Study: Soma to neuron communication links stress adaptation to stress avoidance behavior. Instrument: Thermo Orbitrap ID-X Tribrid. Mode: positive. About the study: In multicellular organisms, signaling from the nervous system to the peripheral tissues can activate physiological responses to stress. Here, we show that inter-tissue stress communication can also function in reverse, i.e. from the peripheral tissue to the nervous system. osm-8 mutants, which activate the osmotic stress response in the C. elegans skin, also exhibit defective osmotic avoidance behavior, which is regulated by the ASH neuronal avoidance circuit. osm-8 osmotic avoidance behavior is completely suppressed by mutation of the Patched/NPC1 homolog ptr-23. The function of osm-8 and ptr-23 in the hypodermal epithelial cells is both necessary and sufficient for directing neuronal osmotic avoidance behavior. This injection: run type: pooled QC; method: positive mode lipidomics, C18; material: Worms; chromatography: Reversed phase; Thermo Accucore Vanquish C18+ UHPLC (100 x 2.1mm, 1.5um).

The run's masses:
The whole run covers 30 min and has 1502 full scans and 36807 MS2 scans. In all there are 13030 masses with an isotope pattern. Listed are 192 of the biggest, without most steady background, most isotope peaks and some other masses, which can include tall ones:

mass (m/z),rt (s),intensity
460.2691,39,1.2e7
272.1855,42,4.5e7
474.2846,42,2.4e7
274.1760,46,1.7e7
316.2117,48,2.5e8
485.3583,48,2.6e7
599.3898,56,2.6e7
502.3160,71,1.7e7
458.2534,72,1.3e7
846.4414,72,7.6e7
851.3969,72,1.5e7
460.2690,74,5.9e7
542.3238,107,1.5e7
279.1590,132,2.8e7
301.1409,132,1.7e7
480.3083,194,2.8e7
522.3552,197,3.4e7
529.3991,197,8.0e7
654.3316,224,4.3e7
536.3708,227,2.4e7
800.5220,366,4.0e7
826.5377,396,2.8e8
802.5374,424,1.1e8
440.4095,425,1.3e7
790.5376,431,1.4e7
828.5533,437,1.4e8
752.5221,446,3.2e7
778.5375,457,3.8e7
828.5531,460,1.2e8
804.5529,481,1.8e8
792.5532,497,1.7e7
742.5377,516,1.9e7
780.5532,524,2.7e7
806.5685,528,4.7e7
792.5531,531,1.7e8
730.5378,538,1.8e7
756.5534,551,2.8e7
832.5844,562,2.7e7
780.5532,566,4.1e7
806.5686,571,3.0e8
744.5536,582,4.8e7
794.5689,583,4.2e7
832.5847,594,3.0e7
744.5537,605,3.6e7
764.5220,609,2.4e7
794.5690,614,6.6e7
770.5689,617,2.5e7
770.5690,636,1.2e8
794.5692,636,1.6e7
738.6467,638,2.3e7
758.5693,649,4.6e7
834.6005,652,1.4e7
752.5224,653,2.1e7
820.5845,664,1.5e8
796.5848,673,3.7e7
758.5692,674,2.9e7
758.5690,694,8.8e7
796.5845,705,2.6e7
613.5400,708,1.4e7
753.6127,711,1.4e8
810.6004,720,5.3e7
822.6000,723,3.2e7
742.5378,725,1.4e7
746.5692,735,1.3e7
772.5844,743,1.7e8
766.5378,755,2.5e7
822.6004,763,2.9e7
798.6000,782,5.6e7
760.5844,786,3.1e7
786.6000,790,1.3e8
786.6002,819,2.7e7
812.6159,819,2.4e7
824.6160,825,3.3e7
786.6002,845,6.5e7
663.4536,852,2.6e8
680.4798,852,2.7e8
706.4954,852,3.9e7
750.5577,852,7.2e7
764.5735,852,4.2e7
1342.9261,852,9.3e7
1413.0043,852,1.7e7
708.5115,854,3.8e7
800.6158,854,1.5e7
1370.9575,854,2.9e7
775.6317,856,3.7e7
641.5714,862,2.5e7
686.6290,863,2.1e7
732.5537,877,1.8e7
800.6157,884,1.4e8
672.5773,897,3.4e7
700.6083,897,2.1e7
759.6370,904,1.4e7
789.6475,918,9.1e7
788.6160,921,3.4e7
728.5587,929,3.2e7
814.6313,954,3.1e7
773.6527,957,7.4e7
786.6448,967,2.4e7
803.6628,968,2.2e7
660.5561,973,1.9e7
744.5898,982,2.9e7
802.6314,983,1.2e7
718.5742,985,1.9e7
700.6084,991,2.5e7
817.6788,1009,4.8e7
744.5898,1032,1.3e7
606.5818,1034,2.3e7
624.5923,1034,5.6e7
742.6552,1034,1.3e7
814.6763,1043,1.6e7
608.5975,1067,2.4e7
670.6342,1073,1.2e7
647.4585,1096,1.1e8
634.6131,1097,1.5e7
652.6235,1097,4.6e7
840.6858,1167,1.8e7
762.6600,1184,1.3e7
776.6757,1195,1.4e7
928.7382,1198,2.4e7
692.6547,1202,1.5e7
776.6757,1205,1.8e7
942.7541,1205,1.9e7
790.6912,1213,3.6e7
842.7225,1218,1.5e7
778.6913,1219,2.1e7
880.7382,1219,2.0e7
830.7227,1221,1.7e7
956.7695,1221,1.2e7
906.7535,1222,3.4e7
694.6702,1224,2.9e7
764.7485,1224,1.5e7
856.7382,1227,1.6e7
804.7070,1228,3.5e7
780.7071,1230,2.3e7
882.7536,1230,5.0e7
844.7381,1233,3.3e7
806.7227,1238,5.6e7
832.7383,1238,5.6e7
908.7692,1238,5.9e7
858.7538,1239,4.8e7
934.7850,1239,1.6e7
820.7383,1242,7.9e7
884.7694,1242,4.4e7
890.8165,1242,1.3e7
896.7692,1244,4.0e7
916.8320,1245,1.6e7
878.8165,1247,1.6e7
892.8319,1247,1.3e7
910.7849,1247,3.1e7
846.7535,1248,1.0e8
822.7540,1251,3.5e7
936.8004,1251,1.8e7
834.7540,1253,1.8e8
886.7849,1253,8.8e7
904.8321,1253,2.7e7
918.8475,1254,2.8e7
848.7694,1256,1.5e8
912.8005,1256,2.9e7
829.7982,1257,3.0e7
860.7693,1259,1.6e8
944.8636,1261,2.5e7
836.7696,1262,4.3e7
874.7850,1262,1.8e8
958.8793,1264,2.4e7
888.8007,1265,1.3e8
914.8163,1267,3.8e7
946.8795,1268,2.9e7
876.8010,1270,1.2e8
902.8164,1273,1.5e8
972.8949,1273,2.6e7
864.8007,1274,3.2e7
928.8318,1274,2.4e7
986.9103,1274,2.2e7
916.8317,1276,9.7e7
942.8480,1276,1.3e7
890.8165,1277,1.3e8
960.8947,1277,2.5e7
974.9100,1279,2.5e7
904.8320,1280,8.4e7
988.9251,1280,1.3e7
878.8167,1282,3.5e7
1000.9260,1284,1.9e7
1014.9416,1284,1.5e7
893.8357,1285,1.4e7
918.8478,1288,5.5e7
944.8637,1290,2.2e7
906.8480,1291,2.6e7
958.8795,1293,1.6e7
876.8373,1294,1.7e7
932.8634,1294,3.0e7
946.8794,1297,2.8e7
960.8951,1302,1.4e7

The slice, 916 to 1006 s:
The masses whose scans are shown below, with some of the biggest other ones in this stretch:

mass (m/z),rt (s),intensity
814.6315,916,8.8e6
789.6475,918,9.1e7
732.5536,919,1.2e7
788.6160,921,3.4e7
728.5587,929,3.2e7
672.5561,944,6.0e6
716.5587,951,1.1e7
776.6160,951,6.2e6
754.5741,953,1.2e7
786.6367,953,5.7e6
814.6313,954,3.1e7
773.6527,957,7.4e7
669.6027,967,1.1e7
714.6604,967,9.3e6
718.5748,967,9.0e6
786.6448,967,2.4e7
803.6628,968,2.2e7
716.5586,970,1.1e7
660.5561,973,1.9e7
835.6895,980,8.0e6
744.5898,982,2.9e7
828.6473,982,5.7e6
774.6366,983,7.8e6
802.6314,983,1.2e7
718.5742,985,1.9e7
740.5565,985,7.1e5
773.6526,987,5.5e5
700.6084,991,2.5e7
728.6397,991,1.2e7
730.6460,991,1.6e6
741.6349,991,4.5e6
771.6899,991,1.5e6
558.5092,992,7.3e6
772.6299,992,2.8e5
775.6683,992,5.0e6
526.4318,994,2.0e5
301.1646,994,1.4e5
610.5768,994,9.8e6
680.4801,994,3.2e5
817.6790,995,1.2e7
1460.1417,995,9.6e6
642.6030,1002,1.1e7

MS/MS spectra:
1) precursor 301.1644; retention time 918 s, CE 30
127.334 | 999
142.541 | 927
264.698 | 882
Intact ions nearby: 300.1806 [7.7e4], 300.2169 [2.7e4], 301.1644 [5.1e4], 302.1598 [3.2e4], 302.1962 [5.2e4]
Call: Best ion formula, uncertain: C15H25O6+. This ion alone may not settle the call. Some main peaks are unassigned, so the spectrum may be mixed.

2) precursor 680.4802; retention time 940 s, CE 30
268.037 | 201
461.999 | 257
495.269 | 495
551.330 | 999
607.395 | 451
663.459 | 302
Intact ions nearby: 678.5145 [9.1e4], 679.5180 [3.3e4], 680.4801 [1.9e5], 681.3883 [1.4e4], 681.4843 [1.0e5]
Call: Best ion formula, uncertain: C42H67NO4P+. A better scan would help confirm this.

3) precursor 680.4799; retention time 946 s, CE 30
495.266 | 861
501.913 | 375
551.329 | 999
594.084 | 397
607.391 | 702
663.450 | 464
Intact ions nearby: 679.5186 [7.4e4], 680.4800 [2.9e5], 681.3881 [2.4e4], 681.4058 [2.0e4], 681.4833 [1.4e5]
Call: The ion is C42H67NO4P+.

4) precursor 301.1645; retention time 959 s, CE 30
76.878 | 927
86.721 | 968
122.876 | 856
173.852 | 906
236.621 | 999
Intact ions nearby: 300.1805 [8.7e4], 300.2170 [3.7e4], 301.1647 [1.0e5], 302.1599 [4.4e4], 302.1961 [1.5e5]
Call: Best ion formula, uncertain: C15H25O6+. This ion alone may not settle the call. Some main peaks are unassigned, so the spectrum may be mixed.

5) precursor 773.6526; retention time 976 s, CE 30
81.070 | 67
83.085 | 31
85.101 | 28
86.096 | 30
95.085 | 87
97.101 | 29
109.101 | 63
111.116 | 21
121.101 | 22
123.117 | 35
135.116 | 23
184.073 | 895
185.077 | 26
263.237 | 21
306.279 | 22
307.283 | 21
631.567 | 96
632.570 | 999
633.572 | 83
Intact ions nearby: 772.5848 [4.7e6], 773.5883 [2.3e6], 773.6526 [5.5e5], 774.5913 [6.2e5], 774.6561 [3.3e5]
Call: The ion is C44H90N2O6P+. The spectrum may be mixed.

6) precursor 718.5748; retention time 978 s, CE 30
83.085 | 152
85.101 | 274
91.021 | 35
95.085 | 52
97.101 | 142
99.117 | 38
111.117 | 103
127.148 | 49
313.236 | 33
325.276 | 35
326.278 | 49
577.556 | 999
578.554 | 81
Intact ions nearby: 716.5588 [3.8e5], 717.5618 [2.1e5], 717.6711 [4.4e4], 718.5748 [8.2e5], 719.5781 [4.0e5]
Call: The ion is C40H81NO7P+.
Peak formulas, by exact mass:
m/z 83.085 C6H11+
m/z 85.101 C6H13+
m/z 95.085 C7H11+
m/z 97.101 C7H13+
m/z 111.117 C8H15+
m/z 127.148 C9H19+
m/z 577.556 C38H73O3+

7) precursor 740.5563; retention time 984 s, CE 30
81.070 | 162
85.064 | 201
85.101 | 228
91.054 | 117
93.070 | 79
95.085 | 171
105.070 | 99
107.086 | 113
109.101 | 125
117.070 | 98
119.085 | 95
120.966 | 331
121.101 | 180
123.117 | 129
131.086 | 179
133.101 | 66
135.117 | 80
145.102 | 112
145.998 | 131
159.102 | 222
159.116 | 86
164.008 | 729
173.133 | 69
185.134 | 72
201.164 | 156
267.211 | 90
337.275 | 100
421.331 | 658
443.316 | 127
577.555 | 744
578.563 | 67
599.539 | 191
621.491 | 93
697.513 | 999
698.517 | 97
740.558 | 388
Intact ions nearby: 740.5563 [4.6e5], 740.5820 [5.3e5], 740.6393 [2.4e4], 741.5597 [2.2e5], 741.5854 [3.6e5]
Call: Likely the lipid PE O-35:1 (C40H80NO7P, [M+Na]+). The spectrum may be mixed.
Peak formulas, by exact mass:
m/z 81.070 C6H9+
m/z 85.064 C5H9O+
m/z 85.101 C6H13+
m/z 91.054 C7H7+
m/z 93.070 C7H9+
m/z 95.085 C7H11+
m/z 105.070 C8H9+
m/z 107.086 C8H11+
m/z 109.101 C8H13+
m/z 117.070 C9H9+
m/z 119.085 C9H11+
m/z 121.101 C9H13+
m/z 123.117 C9H15+
m/z 131.086 C10H11+
m/z 133.101 C10H13+
m/z 135.117 C10H15+
m/z 145.102 C11H13+
m/z 145.998 C2H6NNaO3P+
m/z 159.102 C8H15O3+
m/z 159.116 C12H15+
m/z 164.008 C2H8NNaO4P+
m/z 201.164 C15H21+
m/z 421.331 C26H45O4+
m/z 577.555 C38H73O3+
m/z 697.513 C38H75NaO7P+ loss of C2H5N
m/z 740.558 C40H80NNaO7P+ precursor

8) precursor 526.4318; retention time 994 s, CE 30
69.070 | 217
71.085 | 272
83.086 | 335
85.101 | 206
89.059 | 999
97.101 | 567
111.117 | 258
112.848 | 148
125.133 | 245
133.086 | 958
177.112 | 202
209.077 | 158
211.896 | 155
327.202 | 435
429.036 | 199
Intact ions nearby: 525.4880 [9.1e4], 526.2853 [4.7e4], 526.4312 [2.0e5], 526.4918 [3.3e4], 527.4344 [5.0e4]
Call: C27H60NO8+; most likely C27H56O8 as [M+NH4]+. No structure assigned. A better scan would help confirm this.
Ranked candidates for C27H56O8 [M+NH4]+:
CCCCCCCCCCCCCOCCOCCOCCOCCOCCOCCOCCO: 0.16
CC(C)CCCCCCCCCCOCCOCCOCCOCCOCCOCCOCCO: 0.12
something else: 0.72
Peak formulas, by exact mass:
m/z 69.070 C5H9+
m/z 71.085 C5H11+
m/z 83.086 C6H11+
m/z 85.101 C6H13+
m/z 97.101 C7H13+
m/z 111.117 C8H15+
m/z 125.133 C9H17+

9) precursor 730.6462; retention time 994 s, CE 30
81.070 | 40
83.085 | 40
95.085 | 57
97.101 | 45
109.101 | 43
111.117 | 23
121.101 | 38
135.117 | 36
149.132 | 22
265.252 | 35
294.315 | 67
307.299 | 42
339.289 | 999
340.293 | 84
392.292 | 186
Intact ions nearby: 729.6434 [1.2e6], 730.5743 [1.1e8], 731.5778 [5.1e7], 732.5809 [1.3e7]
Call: Formula candidates: C43H89NO5P+, score 0.20. Low-mass fragments fit 95.085 C7H11+. The spectrum may be mixed.

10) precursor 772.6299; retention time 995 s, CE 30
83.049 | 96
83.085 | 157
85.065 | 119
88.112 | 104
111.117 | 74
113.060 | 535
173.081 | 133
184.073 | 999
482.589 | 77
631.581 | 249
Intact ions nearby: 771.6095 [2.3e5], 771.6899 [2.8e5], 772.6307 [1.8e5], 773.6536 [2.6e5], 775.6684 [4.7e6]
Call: Low-mass fragments fit 173.081 C9H9N4+, 113.060 C6H9O2+, 88.112 C5H14N+, 85.065 C5H9O+, 83.085 C6H11+, 83.049 C5H7O+.

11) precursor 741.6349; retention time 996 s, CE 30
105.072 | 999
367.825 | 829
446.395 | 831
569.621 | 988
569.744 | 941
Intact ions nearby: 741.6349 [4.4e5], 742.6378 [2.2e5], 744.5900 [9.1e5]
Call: The ion is C43H85N2O7+. This ion alone may not settle the call. Some main peaks are unassigned, so the spectrum may be mixed.

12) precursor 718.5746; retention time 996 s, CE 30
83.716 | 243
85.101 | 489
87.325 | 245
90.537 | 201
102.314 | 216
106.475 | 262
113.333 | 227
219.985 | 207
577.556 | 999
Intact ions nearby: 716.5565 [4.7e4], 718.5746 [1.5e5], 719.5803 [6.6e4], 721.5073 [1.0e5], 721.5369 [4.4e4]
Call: This mass peaks at the same time as that of scan 7, and the two masses fit one molecule, C40H80NO7P, as [M+Na]+ there and [M+H]+ here. So this ion is probably C40H81NO7P+.

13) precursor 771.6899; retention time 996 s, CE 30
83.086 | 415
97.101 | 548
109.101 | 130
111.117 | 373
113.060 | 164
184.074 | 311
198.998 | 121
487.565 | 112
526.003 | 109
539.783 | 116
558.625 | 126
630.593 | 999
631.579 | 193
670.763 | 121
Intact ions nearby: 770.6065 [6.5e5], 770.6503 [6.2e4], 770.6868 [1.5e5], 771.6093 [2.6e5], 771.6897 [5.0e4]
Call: Low-mass fragments fit 111.117 C8H15+, 109.101 C8H13+, 97.101 C7H13+, 83.086 C6H11+. The spectrum may be mixed.

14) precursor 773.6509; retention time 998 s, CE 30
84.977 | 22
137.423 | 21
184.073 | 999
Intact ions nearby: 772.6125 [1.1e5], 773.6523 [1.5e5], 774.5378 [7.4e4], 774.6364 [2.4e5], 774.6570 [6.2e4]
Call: C44H90N2O6P+; most likely C44H89N2O6P as [M+H]+. No structure assigned. A better scan would help confirm this.
Peak formulas, by exact mass:
m/z 184.073 C5H15NO4P+

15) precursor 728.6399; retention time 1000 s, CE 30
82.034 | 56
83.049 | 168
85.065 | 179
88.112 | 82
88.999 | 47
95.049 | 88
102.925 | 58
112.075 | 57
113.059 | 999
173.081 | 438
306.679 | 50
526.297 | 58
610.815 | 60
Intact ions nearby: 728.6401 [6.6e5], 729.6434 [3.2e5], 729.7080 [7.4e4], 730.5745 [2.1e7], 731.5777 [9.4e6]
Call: C43H86NO7+; most likely C43H82O7 as [M+NH4]+. No structure assigned.
Peak formulas, by exact mass:
m/z 83.049 C5H7O+
m/z 85.065 C5H9O+
m/z 95.049 C6H7O+
m/z 113.059 C6H9O2+
m/z 173.081 C8H13O4+

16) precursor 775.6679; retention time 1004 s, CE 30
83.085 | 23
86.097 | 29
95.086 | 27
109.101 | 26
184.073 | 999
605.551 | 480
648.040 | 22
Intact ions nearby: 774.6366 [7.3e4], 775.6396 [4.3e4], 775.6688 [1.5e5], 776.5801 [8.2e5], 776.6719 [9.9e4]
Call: sphingomyelin; SM 39:0;O2; C44H91N2O6P; [M+H]+. Sum composition; the individual chains are not resolved.
Peak formulas, by exact mass:
m/z 184.073 C5H15NO4P+

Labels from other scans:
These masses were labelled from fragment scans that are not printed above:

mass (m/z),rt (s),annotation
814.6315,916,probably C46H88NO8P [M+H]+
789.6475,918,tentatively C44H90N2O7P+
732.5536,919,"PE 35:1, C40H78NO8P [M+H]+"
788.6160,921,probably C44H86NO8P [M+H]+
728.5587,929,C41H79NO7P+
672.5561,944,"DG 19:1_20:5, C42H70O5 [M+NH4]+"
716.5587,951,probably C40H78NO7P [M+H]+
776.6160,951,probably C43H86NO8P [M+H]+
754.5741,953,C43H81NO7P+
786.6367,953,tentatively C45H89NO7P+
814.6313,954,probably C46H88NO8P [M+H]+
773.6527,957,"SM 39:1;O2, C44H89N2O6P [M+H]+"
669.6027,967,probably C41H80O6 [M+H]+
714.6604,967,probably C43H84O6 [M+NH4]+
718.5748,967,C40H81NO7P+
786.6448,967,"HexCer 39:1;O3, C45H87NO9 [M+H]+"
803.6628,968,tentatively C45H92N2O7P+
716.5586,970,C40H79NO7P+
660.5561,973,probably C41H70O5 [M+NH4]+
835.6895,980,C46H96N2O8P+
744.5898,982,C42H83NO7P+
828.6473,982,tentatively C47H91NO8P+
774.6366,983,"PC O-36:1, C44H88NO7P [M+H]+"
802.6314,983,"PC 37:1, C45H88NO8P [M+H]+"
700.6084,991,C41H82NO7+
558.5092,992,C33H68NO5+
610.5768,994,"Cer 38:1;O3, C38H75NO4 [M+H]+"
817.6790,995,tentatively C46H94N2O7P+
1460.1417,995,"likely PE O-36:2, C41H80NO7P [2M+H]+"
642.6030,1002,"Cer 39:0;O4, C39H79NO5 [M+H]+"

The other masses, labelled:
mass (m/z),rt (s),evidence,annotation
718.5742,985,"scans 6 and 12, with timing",probably [M+H]+ of the molecule that gives 740.5565 (likely PE O-35:1)
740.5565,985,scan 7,"likely PE O-35:1, C40H80NO7P [M+Na]+ (the spectrum may be mixed)"
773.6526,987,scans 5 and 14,probably C44H89N2O6P [M+H]+
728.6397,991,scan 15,probably C43H82O7 [M+NH4]+
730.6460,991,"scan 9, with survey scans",probably an isotope peak of 728.6397
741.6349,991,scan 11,probably C43H85N2O7+ (the spectrum may be mixed)
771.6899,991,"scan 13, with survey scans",probably an isotope peak of 770.6865
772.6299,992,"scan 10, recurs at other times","unknown (perhaps background, or a peak's tail)"
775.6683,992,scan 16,"SM 39:0;O2, C44H91N2O6P [M+H]+"
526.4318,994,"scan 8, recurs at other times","probably C27H56O8 [M+NH4]+ (perhaps background, or a peak's tail)"
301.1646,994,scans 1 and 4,tentatively C15H25O6+ (the spectrum may be mixed)
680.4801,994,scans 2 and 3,tentatively C42H67NO4P+

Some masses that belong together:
- At 985 s, 2 masses probably come from one molecule, likely PE O-35:1 (C40H80NO7P): 740.5565 [M+Na]+ and 718.5742 [M+H]+.